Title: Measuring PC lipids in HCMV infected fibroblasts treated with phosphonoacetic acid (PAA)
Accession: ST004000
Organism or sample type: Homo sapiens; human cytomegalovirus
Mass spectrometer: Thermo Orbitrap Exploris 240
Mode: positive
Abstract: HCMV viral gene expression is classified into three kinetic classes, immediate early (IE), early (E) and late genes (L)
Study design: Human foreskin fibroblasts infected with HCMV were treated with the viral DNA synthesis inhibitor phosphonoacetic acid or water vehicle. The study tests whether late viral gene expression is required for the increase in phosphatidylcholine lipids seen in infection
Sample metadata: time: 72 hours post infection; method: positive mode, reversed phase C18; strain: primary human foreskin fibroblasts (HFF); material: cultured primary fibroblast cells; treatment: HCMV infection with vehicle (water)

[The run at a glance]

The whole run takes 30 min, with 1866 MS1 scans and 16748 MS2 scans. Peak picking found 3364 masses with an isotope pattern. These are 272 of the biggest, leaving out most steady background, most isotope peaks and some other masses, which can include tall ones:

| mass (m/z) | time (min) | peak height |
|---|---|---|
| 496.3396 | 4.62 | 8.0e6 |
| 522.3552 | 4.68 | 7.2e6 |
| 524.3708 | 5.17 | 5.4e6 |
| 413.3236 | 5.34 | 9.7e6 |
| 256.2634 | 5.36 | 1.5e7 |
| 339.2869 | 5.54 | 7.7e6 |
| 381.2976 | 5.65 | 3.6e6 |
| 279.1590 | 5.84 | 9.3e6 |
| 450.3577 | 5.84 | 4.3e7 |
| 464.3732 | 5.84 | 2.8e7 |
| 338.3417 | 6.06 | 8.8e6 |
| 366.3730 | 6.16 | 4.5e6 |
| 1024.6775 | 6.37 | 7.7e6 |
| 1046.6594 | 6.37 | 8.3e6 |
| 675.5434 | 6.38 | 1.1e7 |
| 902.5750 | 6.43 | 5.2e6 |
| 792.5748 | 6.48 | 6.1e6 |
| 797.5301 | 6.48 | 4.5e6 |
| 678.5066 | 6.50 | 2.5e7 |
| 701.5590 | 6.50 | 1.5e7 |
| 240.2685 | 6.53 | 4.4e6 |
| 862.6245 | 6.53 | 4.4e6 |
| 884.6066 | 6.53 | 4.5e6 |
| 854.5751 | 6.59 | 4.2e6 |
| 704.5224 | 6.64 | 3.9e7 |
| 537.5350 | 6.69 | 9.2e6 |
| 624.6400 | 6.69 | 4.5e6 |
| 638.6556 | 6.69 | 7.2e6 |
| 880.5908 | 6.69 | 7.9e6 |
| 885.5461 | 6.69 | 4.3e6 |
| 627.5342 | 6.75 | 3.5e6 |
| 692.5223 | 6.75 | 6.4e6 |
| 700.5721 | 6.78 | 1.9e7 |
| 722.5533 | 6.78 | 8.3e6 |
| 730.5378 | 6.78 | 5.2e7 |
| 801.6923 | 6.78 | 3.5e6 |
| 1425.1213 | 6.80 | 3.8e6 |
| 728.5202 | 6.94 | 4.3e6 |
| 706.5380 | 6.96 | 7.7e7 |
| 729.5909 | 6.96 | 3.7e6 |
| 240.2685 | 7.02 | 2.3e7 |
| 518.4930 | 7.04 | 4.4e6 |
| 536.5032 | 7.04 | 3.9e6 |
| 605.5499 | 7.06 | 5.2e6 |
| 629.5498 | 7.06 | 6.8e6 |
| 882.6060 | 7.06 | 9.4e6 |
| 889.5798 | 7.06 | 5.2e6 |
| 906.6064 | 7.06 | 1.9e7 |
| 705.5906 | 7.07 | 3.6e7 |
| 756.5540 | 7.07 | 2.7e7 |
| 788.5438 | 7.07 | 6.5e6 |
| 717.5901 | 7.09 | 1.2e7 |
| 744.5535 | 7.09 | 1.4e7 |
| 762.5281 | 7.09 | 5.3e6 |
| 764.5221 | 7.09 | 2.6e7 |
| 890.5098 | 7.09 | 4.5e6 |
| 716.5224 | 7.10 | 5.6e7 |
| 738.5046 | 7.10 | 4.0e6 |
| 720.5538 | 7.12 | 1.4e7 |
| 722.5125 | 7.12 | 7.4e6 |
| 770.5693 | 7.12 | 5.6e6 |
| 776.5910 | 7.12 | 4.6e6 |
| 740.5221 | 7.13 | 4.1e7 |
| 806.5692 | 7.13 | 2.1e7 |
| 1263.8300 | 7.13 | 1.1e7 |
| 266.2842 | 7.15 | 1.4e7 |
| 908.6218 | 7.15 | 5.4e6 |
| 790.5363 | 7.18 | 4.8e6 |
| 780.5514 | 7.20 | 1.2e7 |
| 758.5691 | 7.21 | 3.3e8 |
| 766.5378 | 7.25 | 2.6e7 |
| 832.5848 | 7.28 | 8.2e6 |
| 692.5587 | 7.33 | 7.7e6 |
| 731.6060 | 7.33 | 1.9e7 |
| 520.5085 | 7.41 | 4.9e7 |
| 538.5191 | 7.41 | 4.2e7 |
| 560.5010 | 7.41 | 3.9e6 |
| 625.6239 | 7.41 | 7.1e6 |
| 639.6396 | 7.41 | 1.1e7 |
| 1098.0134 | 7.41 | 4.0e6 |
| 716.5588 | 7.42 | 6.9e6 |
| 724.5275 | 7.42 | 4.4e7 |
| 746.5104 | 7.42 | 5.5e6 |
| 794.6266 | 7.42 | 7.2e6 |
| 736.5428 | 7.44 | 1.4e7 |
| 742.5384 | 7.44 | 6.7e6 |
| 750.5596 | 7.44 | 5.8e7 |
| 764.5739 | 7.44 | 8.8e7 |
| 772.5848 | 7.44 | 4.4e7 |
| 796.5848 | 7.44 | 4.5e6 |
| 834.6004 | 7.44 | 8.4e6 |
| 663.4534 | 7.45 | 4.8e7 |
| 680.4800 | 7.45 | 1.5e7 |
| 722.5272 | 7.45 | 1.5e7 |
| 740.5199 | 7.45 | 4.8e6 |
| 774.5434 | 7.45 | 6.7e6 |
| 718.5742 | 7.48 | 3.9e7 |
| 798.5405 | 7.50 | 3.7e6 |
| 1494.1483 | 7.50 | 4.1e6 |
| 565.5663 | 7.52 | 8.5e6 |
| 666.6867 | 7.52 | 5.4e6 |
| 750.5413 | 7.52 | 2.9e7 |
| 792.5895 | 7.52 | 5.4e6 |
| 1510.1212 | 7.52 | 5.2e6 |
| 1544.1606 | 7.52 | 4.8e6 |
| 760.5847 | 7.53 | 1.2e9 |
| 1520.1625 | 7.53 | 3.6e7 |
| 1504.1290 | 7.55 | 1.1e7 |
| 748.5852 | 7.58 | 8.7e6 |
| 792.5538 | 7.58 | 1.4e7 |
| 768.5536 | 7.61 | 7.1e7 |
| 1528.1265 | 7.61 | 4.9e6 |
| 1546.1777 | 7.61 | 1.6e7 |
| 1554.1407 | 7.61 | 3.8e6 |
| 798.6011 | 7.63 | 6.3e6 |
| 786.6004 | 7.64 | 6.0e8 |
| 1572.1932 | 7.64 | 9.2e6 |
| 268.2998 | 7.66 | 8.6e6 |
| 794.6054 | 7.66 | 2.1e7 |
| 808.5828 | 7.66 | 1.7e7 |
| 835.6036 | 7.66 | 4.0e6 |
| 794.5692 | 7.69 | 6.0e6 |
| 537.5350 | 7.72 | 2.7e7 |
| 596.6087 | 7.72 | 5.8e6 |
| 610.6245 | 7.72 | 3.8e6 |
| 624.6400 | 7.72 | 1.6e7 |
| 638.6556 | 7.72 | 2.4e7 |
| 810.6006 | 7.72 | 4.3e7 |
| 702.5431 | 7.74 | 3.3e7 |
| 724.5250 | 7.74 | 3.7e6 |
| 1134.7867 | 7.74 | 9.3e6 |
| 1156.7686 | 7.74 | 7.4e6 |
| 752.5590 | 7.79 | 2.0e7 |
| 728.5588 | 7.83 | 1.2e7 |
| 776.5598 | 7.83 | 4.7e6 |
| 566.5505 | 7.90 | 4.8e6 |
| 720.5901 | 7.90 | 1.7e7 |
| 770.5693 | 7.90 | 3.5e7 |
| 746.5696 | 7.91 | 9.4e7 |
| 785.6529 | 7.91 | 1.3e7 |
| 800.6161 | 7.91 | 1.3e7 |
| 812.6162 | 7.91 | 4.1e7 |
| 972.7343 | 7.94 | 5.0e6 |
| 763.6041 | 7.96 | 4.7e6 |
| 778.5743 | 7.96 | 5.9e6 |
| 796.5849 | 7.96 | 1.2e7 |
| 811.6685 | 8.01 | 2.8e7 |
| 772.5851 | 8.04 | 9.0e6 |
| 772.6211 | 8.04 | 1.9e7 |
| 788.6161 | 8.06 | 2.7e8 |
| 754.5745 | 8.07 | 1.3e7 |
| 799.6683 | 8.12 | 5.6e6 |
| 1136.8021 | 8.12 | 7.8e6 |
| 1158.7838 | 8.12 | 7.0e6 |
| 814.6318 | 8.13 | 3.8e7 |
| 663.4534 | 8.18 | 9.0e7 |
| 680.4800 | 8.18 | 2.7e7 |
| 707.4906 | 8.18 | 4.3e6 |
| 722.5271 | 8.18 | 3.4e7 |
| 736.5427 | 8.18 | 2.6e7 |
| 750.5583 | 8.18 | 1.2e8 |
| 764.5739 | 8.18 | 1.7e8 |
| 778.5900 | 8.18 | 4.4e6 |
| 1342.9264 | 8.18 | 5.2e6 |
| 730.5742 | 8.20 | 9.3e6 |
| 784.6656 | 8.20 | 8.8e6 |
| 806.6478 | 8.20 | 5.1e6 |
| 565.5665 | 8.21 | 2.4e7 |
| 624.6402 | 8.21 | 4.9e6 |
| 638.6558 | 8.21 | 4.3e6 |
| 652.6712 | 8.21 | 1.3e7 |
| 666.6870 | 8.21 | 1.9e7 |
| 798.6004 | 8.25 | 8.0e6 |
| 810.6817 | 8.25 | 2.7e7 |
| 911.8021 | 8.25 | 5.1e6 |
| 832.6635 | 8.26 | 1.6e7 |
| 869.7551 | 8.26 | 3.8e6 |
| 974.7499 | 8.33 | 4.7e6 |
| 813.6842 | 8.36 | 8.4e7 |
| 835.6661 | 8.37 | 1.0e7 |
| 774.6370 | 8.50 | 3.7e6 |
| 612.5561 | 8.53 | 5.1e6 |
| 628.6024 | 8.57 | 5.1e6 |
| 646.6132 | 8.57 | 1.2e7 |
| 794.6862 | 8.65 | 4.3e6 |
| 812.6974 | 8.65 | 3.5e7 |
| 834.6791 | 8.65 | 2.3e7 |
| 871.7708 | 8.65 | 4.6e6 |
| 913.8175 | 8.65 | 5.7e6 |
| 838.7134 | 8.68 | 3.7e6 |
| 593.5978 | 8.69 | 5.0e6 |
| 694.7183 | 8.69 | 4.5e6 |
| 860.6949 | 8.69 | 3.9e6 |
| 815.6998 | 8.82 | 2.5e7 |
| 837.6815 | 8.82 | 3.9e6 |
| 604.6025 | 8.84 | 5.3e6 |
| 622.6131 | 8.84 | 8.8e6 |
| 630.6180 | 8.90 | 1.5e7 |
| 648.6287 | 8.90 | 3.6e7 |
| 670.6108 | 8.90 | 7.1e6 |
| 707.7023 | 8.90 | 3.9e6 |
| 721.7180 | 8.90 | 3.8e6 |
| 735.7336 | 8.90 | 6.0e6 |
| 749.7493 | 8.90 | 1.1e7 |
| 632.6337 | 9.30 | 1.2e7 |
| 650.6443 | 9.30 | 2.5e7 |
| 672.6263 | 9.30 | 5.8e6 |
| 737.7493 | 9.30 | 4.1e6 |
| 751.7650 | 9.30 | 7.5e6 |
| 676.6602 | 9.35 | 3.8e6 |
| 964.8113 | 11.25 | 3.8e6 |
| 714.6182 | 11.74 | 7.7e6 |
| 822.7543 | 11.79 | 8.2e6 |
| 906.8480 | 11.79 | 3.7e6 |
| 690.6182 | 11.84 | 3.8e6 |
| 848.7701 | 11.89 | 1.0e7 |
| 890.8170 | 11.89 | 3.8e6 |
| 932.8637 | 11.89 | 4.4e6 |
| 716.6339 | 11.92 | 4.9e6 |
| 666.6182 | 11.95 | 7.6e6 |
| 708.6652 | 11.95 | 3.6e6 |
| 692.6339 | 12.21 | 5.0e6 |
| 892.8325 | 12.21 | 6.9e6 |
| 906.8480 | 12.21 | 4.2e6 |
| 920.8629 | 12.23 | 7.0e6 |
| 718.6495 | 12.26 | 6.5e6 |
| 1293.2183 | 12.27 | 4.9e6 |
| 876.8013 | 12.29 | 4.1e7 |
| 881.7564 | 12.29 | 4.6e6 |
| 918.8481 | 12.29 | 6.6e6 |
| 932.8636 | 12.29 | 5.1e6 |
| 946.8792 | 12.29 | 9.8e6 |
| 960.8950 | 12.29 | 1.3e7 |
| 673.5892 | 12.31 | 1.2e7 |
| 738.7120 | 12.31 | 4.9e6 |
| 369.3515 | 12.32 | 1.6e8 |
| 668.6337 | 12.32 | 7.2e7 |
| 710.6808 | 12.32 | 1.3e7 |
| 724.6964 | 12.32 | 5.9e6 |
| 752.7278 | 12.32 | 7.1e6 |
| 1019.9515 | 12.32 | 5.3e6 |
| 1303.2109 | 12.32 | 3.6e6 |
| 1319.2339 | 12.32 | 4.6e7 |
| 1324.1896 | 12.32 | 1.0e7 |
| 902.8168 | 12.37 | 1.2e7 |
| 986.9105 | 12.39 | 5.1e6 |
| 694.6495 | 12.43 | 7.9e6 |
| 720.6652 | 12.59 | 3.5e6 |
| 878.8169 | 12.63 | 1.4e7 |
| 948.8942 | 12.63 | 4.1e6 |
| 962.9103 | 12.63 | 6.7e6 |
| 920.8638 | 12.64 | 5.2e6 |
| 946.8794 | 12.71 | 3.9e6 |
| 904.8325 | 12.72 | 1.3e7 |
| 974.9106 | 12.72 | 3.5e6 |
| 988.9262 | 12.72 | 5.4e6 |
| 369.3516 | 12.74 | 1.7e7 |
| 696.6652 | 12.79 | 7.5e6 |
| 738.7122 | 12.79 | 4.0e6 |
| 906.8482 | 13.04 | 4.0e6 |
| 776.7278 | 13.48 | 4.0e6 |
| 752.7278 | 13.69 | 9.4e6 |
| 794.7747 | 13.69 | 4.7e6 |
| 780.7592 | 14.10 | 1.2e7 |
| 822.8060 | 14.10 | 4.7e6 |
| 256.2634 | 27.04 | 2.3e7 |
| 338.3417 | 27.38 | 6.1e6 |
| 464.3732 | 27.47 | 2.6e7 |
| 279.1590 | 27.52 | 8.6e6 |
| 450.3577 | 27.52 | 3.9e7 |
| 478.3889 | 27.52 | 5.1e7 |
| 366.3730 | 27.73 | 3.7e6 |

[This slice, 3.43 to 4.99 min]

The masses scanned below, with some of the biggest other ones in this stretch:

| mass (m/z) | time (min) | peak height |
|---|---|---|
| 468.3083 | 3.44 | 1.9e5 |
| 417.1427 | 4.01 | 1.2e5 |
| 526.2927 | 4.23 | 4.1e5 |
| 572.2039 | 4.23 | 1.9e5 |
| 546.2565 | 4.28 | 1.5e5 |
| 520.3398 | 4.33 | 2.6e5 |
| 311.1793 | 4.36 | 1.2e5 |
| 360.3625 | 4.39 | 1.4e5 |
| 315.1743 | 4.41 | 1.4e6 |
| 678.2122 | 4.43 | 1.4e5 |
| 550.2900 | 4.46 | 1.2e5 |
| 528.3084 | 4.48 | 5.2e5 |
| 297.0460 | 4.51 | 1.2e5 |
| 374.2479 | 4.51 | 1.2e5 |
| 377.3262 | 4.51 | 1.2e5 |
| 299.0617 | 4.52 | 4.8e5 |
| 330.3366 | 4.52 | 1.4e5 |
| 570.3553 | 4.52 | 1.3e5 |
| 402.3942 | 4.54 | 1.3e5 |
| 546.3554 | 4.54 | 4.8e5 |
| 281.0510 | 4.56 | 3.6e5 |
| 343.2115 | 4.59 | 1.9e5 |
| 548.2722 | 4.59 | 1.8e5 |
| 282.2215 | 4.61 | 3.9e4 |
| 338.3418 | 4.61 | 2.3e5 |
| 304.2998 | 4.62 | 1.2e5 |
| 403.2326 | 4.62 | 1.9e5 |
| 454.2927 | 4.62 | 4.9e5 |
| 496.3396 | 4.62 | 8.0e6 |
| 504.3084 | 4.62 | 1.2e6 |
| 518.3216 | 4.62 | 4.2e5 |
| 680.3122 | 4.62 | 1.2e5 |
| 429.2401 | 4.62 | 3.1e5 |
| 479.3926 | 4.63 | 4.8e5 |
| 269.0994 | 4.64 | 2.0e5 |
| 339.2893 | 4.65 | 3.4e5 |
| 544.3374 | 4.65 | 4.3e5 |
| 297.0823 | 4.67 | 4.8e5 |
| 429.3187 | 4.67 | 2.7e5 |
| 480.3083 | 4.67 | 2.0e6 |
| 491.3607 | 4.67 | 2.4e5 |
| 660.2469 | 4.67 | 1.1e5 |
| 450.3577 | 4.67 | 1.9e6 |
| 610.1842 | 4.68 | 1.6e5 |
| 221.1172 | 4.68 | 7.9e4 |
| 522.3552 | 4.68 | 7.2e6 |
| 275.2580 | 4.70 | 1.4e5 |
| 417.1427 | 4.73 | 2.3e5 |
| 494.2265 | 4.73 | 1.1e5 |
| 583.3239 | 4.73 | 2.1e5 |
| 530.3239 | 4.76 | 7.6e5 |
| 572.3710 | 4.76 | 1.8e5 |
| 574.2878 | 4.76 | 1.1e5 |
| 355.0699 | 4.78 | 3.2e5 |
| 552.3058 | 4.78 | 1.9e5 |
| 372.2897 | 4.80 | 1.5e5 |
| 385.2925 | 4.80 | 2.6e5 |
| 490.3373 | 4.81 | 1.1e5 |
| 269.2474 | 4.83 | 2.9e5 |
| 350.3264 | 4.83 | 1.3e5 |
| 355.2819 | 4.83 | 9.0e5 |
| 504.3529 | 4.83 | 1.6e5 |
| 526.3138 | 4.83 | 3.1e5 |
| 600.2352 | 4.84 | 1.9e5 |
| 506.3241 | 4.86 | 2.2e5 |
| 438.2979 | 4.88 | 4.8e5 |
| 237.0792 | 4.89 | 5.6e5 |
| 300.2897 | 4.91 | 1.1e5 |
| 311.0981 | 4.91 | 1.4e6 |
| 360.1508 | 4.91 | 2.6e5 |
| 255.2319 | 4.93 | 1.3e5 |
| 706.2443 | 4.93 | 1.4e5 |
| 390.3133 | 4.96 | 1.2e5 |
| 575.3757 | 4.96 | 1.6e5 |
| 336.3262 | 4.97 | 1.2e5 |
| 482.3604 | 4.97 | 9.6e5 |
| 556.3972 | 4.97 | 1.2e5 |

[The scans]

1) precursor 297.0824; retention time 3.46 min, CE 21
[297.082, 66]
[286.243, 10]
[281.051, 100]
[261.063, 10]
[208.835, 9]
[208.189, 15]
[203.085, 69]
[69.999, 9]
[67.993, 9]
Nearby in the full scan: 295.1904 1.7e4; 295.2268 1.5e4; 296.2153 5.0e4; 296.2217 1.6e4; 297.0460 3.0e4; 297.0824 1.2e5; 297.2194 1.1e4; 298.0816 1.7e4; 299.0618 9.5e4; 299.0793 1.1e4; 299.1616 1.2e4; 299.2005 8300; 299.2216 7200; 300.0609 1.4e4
Likely siloxane background ion. (p = 0.95)

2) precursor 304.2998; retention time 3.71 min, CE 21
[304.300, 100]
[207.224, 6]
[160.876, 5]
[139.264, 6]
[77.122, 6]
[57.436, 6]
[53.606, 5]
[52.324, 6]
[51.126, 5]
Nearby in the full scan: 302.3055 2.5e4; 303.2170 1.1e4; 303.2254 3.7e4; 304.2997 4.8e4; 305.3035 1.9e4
Ion formula probably C21H38N+. A better scan would help confirm this.

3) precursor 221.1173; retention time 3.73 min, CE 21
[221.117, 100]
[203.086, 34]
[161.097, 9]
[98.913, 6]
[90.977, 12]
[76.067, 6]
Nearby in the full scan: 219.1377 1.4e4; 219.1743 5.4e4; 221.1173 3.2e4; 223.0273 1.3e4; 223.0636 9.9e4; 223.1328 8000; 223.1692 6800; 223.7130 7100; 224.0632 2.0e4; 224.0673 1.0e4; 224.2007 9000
Ion formula probably C13H17O3+. Possibly formed in the source.

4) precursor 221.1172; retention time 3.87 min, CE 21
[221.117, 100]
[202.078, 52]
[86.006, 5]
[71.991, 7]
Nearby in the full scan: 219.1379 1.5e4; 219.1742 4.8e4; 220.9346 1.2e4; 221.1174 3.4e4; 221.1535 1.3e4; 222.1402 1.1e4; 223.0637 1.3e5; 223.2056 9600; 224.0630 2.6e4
Ion formula probably C13H17O3+. Possibly formed in the source.

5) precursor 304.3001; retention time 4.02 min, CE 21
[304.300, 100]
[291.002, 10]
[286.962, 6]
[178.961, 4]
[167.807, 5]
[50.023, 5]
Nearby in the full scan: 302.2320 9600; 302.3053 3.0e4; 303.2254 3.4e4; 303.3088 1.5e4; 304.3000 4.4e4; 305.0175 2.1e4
The ion is C21H38N+. A better scan would help confirm this.

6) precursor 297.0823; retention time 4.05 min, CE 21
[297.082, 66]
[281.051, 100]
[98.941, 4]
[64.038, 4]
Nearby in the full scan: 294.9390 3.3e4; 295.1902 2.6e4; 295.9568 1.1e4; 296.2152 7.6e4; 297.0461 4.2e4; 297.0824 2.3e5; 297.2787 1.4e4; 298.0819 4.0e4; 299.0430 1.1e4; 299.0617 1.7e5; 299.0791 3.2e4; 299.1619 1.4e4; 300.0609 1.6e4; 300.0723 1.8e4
Likely siloxane background ion. A better scan would help confirm this. (p = 0.93)

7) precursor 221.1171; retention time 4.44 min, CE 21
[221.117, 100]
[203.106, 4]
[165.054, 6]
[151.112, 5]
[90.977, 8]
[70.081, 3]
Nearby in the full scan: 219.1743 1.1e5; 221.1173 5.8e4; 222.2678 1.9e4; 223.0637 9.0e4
Ion formula probably C13H17O3+. (p = 0.89).
Possible structures for C13H16O3 [M+H]+ (probability):
2,2-dimethyl-7,8-dimethylidene-3,4-dihydrochromene-5,6-diol, C=c1c(O)c(O)c2c(c1=C)OC(C)(C)CC2, p=0.14
6-hydroxy-2,2,7,8-tetramethyl-3H-chromen-4-one, Cc1c(O)cc2c(c1C)OC(C)(C)CC2=O, p=0.06
5-methoxy-2,2,7-trimethyl-3H-chromen-4-one, COc1cc(C)cc2c1C(=O)CC(C)(C)O2, p=0.04
not listed, p=0.76
Assigned peaks:
151.112 = C10H15O+
165.054 = C9H9O3+
203.106 = C13H15O2+
221.117 = C13H17O3+ precursor

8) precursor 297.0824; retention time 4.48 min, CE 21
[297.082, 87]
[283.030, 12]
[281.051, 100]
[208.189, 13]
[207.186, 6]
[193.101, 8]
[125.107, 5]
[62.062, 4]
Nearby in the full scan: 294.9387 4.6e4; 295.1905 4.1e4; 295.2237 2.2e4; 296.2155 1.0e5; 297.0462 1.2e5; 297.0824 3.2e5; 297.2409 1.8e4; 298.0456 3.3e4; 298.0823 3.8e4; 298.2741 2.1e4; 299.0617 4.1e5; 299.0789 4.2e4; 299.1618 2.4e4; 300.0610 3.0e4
Likely siloxane background ion. A better scan would help confirm this. (p = 0.93)

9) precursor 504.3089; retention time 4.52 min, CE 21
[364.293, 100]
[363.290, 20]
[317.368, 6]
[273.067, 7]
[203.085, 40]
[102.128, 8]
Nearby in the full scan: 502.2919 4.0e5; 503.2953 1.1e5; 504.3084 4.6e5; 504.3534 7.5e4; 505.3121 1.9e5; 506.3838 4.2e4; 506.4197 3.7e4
Ion formula probably C25H47NO7P+. A better scan would help confirm this.

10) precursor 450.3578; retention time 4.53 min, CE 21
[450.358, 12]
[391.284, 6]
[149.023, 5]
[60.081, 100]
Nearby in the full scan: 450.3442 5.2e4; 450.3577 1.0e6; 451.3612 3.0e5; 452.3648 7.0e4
The ion is C27H48NO4+. (p = 0.97).
Assigned peaks:
60.081 = C3H10N+
149.023 = C8H5O3+
391.284 = C24H39O4+
450.358 = C27H48NO4+ precursor

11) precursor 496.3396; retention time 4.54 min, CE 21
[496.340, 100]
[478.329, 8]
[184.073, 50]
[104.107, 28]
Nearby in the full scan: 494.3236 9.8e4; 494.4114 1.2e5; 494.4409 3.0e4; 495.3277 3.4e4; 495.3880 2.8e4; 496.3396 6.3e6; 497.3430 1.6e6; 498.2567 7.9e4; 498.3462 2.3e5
Lipid: LPC 16:0 (C24H50NO7P, [M+H]+).
Assigned peaks:
104.107 = C5H14NO+
184.073 = C5H15NO4P+
478.329 = C24H49NO6P+
496.340 = C24H51NO7P+ precursor

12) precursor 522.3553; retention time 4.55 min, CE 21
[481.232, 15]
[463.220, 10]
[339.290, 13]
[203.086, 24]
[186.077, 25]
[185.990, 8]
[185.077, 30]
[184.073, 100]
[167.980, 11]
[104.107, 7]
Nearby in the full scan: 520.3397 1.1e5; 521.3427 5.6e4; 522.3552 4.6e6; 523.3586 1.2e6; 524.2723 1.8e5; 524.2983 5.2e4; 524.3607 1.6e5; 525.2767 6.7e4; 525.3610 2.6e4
Level 3: LPC 18:1 | C26H52NO7P | [M+H]+.
Assigned peaks:
104.107 = C5H14NO+
184.073 = C5H15NO4P+
203.086 = C16H11+
339.290 = C21H39O3+

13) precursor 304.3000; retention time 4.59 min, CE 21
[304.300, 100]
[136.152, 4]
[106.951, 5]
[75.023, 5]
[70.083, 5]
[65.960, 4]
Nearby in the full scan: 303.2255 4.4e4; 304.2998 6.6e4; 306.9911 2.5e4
The ion is C21H38N+. A better scan would help confirm this.

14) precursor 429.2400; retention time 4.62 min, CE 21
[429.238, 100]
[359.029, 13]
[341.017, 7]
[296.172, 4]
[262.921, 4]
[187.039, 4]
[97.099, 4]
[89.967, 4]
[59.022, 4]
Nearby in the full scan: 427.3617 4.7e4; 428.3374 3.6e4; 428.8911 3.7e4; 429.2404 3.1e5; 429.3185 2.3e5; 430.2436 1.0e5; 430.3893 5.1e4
Likely siloxane background ion. A better scan would help confirm this. (p = 0.93)

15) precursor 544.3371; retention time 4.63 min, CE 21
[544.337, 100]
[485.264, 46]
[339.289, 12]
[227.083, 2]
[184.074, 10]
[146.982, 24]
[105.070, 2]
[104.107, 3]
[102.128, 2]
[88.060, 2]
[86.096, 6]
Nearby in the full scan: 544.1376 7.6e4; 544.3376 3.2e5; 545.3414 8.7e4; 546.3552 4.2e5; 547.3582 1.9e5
Comes out with scan 12, and together they fit one molecule, C26H52NO7P, as [M+H]+ there and [M+Na]+ here. That would make the ion C26H52NNaO7P+.
Assigned peaks:
86.096 = C5H12N+
102.128 = C6H16N+
104.107 = C5H14NO+
105.070 = C8H9+
146.982 = C2H5NaO4P+
339.289 = C21H39O3+
485.264 = C23H43NaO7P+
544.337 = C26H52NNaO7P+ precursor

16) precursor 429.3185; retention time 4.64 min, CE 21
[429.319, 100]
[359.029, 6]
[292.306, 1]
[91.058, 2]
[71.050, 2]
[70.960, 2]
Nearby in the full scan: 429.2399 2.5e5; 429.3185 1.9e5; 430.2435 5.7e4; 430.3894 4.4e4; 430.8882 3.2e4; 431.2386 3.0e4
Likely siloxane background ion. A better scan would help confirm this. (p = 0.93) The spectrum may be mixed.

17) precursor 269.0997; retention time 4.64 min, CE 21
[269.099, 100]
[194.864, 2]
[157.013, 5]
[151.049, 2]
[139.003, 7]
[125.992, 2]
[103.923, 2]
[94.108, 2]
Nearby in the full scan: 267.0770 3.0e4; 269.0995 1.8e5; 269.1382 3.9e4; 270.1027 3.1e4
Candidate ion formulas, none certain: C11H18NaO6+ 0.17.

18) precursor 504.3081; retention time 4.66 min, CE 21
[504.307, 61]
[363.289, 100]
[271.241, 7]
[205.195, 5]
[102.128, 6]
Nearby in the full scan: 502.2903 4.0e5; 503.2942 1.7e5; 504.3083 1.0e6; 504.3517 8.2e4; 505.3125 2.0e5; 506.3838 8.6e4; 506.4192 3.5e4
Level 3: LPE 20:3 | C25H46NO7P | [M+H]+. Double-bond position and branching are not determined.
Assigned peaks:
102.128 = C6H16N+
205.195 = C15H25+
271.241 = C20H31+
363.289 = C23H39O3+
504.307 = C25H47NO7P+ precursor

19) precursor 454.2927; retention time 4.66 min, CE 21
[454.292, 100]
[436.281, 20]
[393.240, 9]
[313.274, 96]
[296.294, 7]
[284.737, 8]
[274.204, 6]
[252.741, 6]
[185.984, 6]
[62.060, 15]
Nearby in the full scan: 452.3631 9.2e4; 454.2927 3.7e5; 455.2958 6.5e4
lysophosphatidylethanolamine; LPE 16:0; C21H44NO7P; [M+H]+. The spectrum gives chain length, not branching or attachment site.
Assigned peaks:
62.060 = C2H8NO+
296.294 = C19H38NO+
313.274 = C19H37O3+
393.240 = C19H38O6P+
436.281 = C21H43NO6P+
454.292 = C21H45NO7P+ precursor

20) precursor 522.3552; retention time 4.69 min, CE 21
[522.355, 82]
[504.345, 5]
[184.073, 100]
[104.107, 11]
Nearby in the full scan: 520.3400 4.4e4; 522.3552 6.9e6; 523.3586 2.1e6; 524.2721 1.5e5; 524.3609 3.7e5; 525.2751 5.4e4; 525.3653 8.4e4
The ion is C26H53NO7P+. (p = 1.00). Likely class: Glycerophospholipids.
Assigned peaks:
104.107 = C5H14NO+
184.073 = C5H15NO4P+
504.345 = C26H51NO6P+
522.355 = C26H53NO7P+ precursor

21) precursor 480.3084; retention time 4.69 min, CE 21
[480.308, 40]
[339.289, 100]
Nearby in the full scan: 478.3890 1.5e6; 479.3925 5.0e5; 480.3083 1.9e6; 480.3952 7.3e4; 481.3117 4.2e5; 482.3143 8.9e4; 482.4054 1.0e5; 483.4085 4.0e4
Lipid: LPE 18:1 (C23H46NO7P, [M+H]+). The chain is known only by its carbons and double bonds.
Assigned peaks:
339.289 = C21H39O3+
480.308 = C23H47NO7P+ precursor

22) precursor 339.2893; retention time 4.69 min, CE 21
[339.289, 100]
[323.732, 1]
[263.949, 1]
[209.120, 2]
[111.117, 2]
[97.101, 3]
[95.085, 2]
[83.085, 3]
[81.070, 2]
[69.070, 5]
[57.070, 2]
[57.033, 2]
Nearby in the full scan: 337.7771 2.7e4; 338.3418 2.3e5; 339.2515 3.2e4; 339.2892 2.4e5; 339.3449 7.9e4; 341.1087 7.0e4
The ion is C21H39O3+. Possibly formed in the source. (p = 1.00).
Assigned peaks:
57.033 = C3H5O+
57.070 = C4H9+
69.070 = C5H9+
81.070 = C6H9+
83.085 = C6H11+
95.085 = C7H11+
97.101 = C7H13+
111.117 = C8H15+
339.289 = C21H39O3+ precursor

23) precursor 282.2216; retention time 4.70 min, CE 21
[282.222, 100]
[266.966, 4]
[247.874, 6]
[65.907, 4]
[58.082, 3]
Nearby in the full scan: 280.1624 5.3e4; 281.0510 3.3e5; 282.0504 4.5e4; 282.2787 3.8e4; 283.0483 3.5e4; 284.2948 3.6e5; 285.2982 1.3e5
Ion formula probably C20H28N+.

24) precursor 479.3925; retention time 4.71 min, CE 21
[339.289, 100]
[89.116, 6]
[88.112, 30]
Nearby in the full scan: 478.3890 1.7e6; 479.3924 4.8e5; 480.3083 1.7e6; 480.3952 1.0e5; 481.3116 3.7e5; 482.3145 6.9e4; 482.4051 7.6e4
The ion is C29H52NO4+. (p = 0.93) Likely class: Steroids and steroid derivatives. The selected precursor is its M+1 isotope peak.

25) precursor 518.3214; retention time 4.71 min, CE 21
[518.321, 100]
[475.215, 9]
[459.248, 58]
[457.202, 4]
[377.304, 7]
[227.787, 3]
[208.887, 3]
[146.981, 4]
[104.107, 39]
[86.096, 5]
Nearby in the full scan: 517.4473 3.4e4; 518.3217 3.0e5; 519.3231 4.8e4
Elutes with scan 11, and together they fit one molecule, C24H50NO7P, as [M+H]+ there and [M+Na]+ here. Probably LPC 16:0, C24H50NO7P, as [M+Na]+. (p = 0.71).
Assigned peaks:
86.096 = C5H12N+
104.107 = C5H14NO+
146.981 = C2H5NaO4P+
377.304 = C22H42NaO3+
459.248 = C21H41NaO7P+
518.321 = C24H50NNaO7P+ precursor

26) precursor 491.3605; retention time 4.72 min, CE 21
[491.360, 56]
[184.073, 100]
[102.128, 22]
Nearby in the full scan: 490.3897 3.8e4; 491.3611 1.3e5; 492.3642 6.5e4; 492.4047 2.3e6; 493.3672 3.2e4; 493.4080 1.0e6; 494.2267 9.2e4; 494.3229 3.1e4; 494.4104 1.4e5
Candidate ion formulas, none certain: C25H52N2O5P+ 0.09.

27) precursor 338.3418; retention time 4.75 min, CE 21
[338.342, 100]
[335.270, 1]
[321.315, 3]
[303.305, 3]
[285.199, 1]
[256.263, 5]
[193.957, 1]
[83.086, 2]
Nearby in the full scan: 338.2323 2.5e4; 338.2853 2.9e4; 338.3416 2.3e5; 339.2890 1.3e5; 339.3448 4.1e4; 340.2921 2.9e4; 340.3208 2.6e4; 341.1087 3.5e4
The ion is C22H44NO+. (p = 0.92).
Possible structures for C22H43NO [M+H]+ (probability):
N-cyclohexylhexadecanamide, CCCCCCCCCCCCCCCC(=O)NC1CCCCC1, p=0.14
not listed, p=0.86
Assigned peaks:
83.086 = C6H11+
256.263 = C16H34NO+
303.305 = C22H39+
321.315 = C22H41O+
338.342 = C22H44NO+ precursor

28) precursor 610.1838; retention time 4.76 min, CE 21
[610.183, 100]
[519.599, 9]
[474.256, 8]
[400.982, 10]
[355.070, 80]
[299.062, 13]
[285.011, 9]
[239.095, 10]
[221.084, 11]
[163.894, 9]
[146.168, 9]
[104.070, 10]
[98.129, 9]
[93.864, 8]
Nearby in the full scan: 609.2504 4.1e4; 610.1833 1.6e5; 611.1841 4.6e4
Likely siloxane background ion. A better scan would help confirm this. (p = 0.93)

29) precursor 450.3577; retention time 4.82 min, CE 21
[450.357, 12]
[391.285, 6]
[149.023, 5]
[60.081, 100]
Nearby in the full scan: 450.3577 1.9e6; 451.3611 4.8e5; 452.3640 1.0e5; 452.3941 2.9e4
The ion is C27H48NO4+. (p = 0.97).
Assigned peaks:
60.081 = C3H10N+
149.023 = C8H5O3+
391.285 = C24H39O4+
450.357 = C27H48NO4+ precursor

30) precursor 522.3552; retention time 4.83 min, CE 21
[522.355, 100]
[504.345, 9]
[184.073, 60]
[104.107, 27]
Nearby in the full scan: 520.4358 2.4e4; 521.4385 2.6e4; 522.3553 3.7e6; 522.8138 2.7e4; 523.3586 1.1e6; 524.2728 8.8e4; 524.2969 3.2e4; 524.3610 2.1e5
Level 3: LPC 18:1 | C26H52NO7P | [M+H]+.
Assigned peaks:
104.107 = C5H14NO+
184.073 = C5H15NO4P+
504.345 = C26H51NO6P+
522.355 = C26H53NO7P+ precursor

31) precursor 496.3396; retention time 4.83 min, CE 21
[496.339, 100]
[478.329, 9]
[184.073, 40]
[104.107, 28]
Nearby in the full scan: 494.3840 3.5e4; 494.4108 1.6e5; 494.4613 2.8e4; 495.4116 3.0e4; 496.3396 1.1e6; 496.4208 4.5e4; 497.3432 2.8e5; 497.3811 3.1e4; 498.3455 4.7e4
[M+H]+ of LPC 16:0, C24H50NO7P (rule-based lipid annotation).
Assigned peaks:
104.107 = C5H14NO+
184.073 = C5H15NO4P+
478.329 = C24H49NO6P+
496.339 = C24H51NO7P+ precursor

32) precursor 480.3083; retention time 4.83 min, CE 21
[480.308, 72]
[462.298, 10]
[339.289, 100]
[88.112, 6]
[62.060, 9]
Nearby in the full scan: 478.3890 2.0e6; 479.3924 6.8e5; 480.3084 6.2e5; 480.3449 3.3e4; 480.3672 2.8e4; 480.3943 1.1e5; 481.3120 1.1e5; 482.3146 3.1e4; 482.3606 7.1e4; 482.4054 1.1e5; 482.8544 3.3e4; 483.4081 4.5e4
Level 3: LPE 18:1 | C23H46NO7P | [M+H]+. The chain is known only by its carbons and double bonds.
Assigned peaks:
62.060 = C2H8NO+
88.112 = C5H14N+
339.289 = C21H39O3+
462.298 = C23H45NO6P+
480.308 = C23H47NO7P+ precursor

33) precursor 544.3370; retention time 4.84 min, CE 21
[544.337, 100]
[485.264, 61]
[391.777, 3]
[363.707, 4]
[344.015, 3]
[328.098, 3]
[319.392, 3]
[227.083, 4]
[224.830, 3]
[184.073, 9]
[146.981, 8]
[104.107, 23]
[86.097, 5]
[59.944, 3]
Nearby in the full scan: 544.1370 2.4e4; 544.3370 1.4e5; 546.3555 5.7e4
This mass peaks at the same time as that of scan 12, and together they fit one molecule, C26H52NO7P, as [M+H]+ there and [M+Na]+ here. So this ion is probably C26H52NNaO7P+.
Assigned peaks:
86.097 = C5H12N+
104.107 = C5H14NO+
146.981 = C2H5NaO4P+
485.264 = C23H43NaO7P+
544.337 = C26H52NNaO7P+ precursor

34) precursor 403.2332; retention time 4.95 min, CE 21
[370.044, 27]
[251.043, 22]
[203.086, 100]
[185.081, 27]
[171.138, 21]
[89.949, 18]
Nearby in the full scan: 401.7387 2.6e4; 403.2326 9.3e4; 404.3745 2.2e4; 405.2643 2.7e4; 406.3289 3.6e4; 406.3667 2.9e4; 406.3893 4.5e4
The ion is C20H35O8+. A better scan would help confirm this. (p = 0.90).
Assigned peaks:
171.138 = C10H19O2+
185.081 = C9H13O4+
203.086 = C16H11+

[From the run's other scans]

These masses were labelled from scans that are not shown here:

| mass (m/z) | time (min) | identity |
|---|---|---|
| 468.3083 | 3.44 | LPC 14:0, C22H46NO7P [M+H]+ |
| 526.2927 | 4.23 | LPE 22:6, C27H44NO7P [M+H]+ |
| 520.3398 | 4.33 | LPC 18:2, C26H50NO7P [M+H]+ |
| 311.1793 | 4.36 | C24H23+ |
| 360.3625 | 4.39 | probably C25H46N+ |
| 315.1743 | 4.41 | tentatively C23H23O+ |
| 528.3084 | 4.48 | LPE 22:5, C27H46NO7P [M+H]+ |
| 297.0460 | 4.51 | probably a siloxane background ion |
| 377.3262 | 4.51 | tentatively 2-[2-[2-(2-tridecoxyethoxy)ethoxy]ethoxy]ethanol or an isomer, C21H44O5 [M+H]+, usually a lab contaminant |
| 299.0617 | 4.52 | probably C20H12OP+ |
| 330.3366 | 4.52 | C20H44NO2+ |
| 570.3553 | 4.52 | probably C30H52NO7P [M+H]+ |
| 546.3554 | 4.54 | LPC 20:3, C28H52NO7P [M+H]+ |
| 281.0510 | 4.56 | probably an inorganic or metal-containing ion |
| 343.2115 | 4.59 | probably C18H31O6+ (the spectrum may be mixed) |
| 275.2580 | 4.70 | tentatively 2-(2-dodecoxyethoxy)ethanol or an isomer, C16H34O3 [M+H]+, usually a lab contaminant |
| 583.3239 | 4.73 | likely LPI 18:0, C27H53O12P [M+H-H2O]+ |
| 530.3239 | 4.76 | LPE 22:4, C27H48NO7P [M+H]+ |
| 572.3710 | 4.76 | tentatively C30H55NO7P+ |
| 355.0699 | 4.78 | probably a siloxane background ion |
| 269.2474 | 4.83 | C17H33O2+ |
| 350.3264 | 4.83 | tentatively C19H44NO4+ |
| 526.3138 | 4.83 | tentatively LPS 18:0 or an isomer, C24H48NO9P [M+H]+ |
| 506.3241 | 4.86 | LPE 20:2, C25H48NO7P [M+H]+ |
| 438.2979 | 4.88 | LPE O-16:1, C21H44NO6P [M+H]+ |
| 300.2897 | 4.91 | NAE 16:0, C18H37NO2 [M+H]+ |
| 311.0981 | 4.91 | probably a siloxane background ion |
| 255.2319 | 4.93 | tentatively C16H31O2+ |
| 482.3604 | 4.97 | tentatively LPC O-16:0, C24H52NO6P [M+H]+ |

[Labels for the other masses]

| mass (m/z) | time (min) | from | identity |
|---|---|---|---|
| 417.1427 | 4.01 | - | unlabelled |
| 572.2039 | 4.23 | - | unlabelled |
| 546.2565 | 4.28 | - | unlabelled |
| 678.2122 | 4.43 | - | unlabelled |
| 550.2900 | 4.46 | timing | probably [M+Na]+ of the molecule that gives 528.3084 (LPE 22:5) |
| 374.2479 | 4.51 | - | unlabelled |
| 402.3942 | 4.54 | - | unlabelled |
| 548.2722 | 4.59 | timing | probably [M+2Na-H]+ of the molecule that gives 504.3084 (LPE 20:3) |
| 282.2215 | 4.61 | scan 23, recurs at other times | tentatively C20H28N+ (perhaps background, or a peak's tail) |
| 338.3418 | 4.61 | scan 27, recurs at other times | C22H44NO+ (perhaps background, or a peak's tail) |
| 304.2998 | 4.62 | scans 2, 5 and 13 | tentatively C21H38N+ |
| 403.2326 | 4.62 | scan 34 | probably C20H35O8+ |
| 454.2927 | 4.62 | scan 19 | LPE 16:0, C21H44NO7P [M+H]+ |
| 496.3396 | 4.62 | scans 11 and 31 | LPC 16:0, C24H50NO7P [M+H]+ |
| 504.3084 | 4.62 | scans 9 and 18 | LPE 20:3, C25H46NO7P [M+H]+ |
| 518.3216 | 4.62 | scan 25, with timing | probably [M+Na]+ of the molecule that gives 496.3396 (LPC 16:0) |
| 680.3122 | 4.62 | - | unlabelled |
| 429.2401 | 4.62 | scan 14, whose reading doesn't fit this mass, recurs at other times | unlabelled (perhaps background, or a peak's tail) |
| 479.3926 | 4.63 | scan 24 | perhaps an isotope peak of C29H52NO4+ |
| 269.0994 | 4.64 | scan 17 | unlabelled |
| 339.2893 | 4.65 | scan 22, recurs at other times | C21H39O3+ (perhaps background, or a peak's tail) |
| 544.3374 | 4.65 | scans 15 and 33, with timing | probably [M+Na]+ of the molecule that gives 522.3552 (LPC 18:1) |
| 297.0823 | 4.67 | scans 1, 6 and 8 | probably a siloxane background ion |
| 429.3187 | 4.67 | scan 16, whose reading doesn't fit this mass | unlabelled |
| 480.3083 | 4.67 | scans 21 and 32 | LPE 18:1, C23H46NO7P [M+H]+ |
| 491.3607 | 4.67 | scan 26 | unlabelled |
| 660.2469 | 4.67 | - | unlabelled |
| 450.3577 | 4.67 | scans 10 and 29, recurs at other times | C27H48NO4+ (perhaps background, or a peak's tail) |
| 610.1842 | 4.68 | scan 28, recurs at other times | probably a siloxane background ion (perhaps background, or a peak's tail) |
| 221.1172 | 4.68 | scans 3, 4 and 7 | tentatively C13H17O3+ |
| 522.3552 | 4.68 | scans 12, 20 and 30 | LPC 18:1, C26H52NO7P [M+H]+ |
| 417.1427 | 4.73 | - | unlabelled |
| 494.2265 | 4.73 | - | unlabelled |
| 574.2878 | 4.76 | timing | probably [M+2Na-H]+ of the molecule that gives 530.3239 (LPE 22:4) |
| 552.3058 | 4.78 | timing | probably [M+Na]+ of the molecule that gives 530.3239 (LPE 22:4) |
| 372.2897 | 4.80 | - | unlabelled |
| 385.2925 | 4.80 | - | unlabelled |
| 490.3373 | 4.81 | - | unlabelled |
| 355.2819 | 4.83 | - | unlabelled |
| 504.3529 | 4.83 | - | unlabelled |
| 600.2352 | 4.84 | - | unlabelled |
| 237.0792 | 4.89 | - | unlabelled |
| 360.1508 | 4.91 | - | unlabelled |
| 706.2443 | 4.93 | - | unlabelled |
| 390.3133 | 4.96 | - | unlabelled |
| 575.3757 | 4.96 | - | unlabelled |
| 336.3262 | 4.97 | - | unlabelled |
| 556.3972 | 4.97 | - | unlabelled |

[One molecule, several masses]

- At 4.48 min, 2 masses probably come from one molecule, LPE 22:5 (C27H46NO7P): 528.3084 [M+H]+ and 550.2900 [M+Na]+.
- At 4.62 min, 2 masses probably come from one molecule, LPC 16:0 (C24H50NO7P): 496.3396 [M+H]+ and 518.3216 [M+Na]+.
- At 4.62 min, 2 masses probably come from one molecule, LPE 20:3 (C25H46NO7P): 504.3084 [M+H]+ and 548.2722 [M+2Na-H]+.
- At 4.68 min, 2 masses probably come from one molecule, LPC 18:1 (C26H52NO7P): 522.3552 [M+H]+ and 544.3374 [M+Na]+.
- At 4.76 min, 3 masses probably come from one molecule, LPE 22:4 (C27H48NO7P): 530.3239 [M+H]+, 552.3058 [M+Na]+ and 574.2878 [M+2Na-H]+.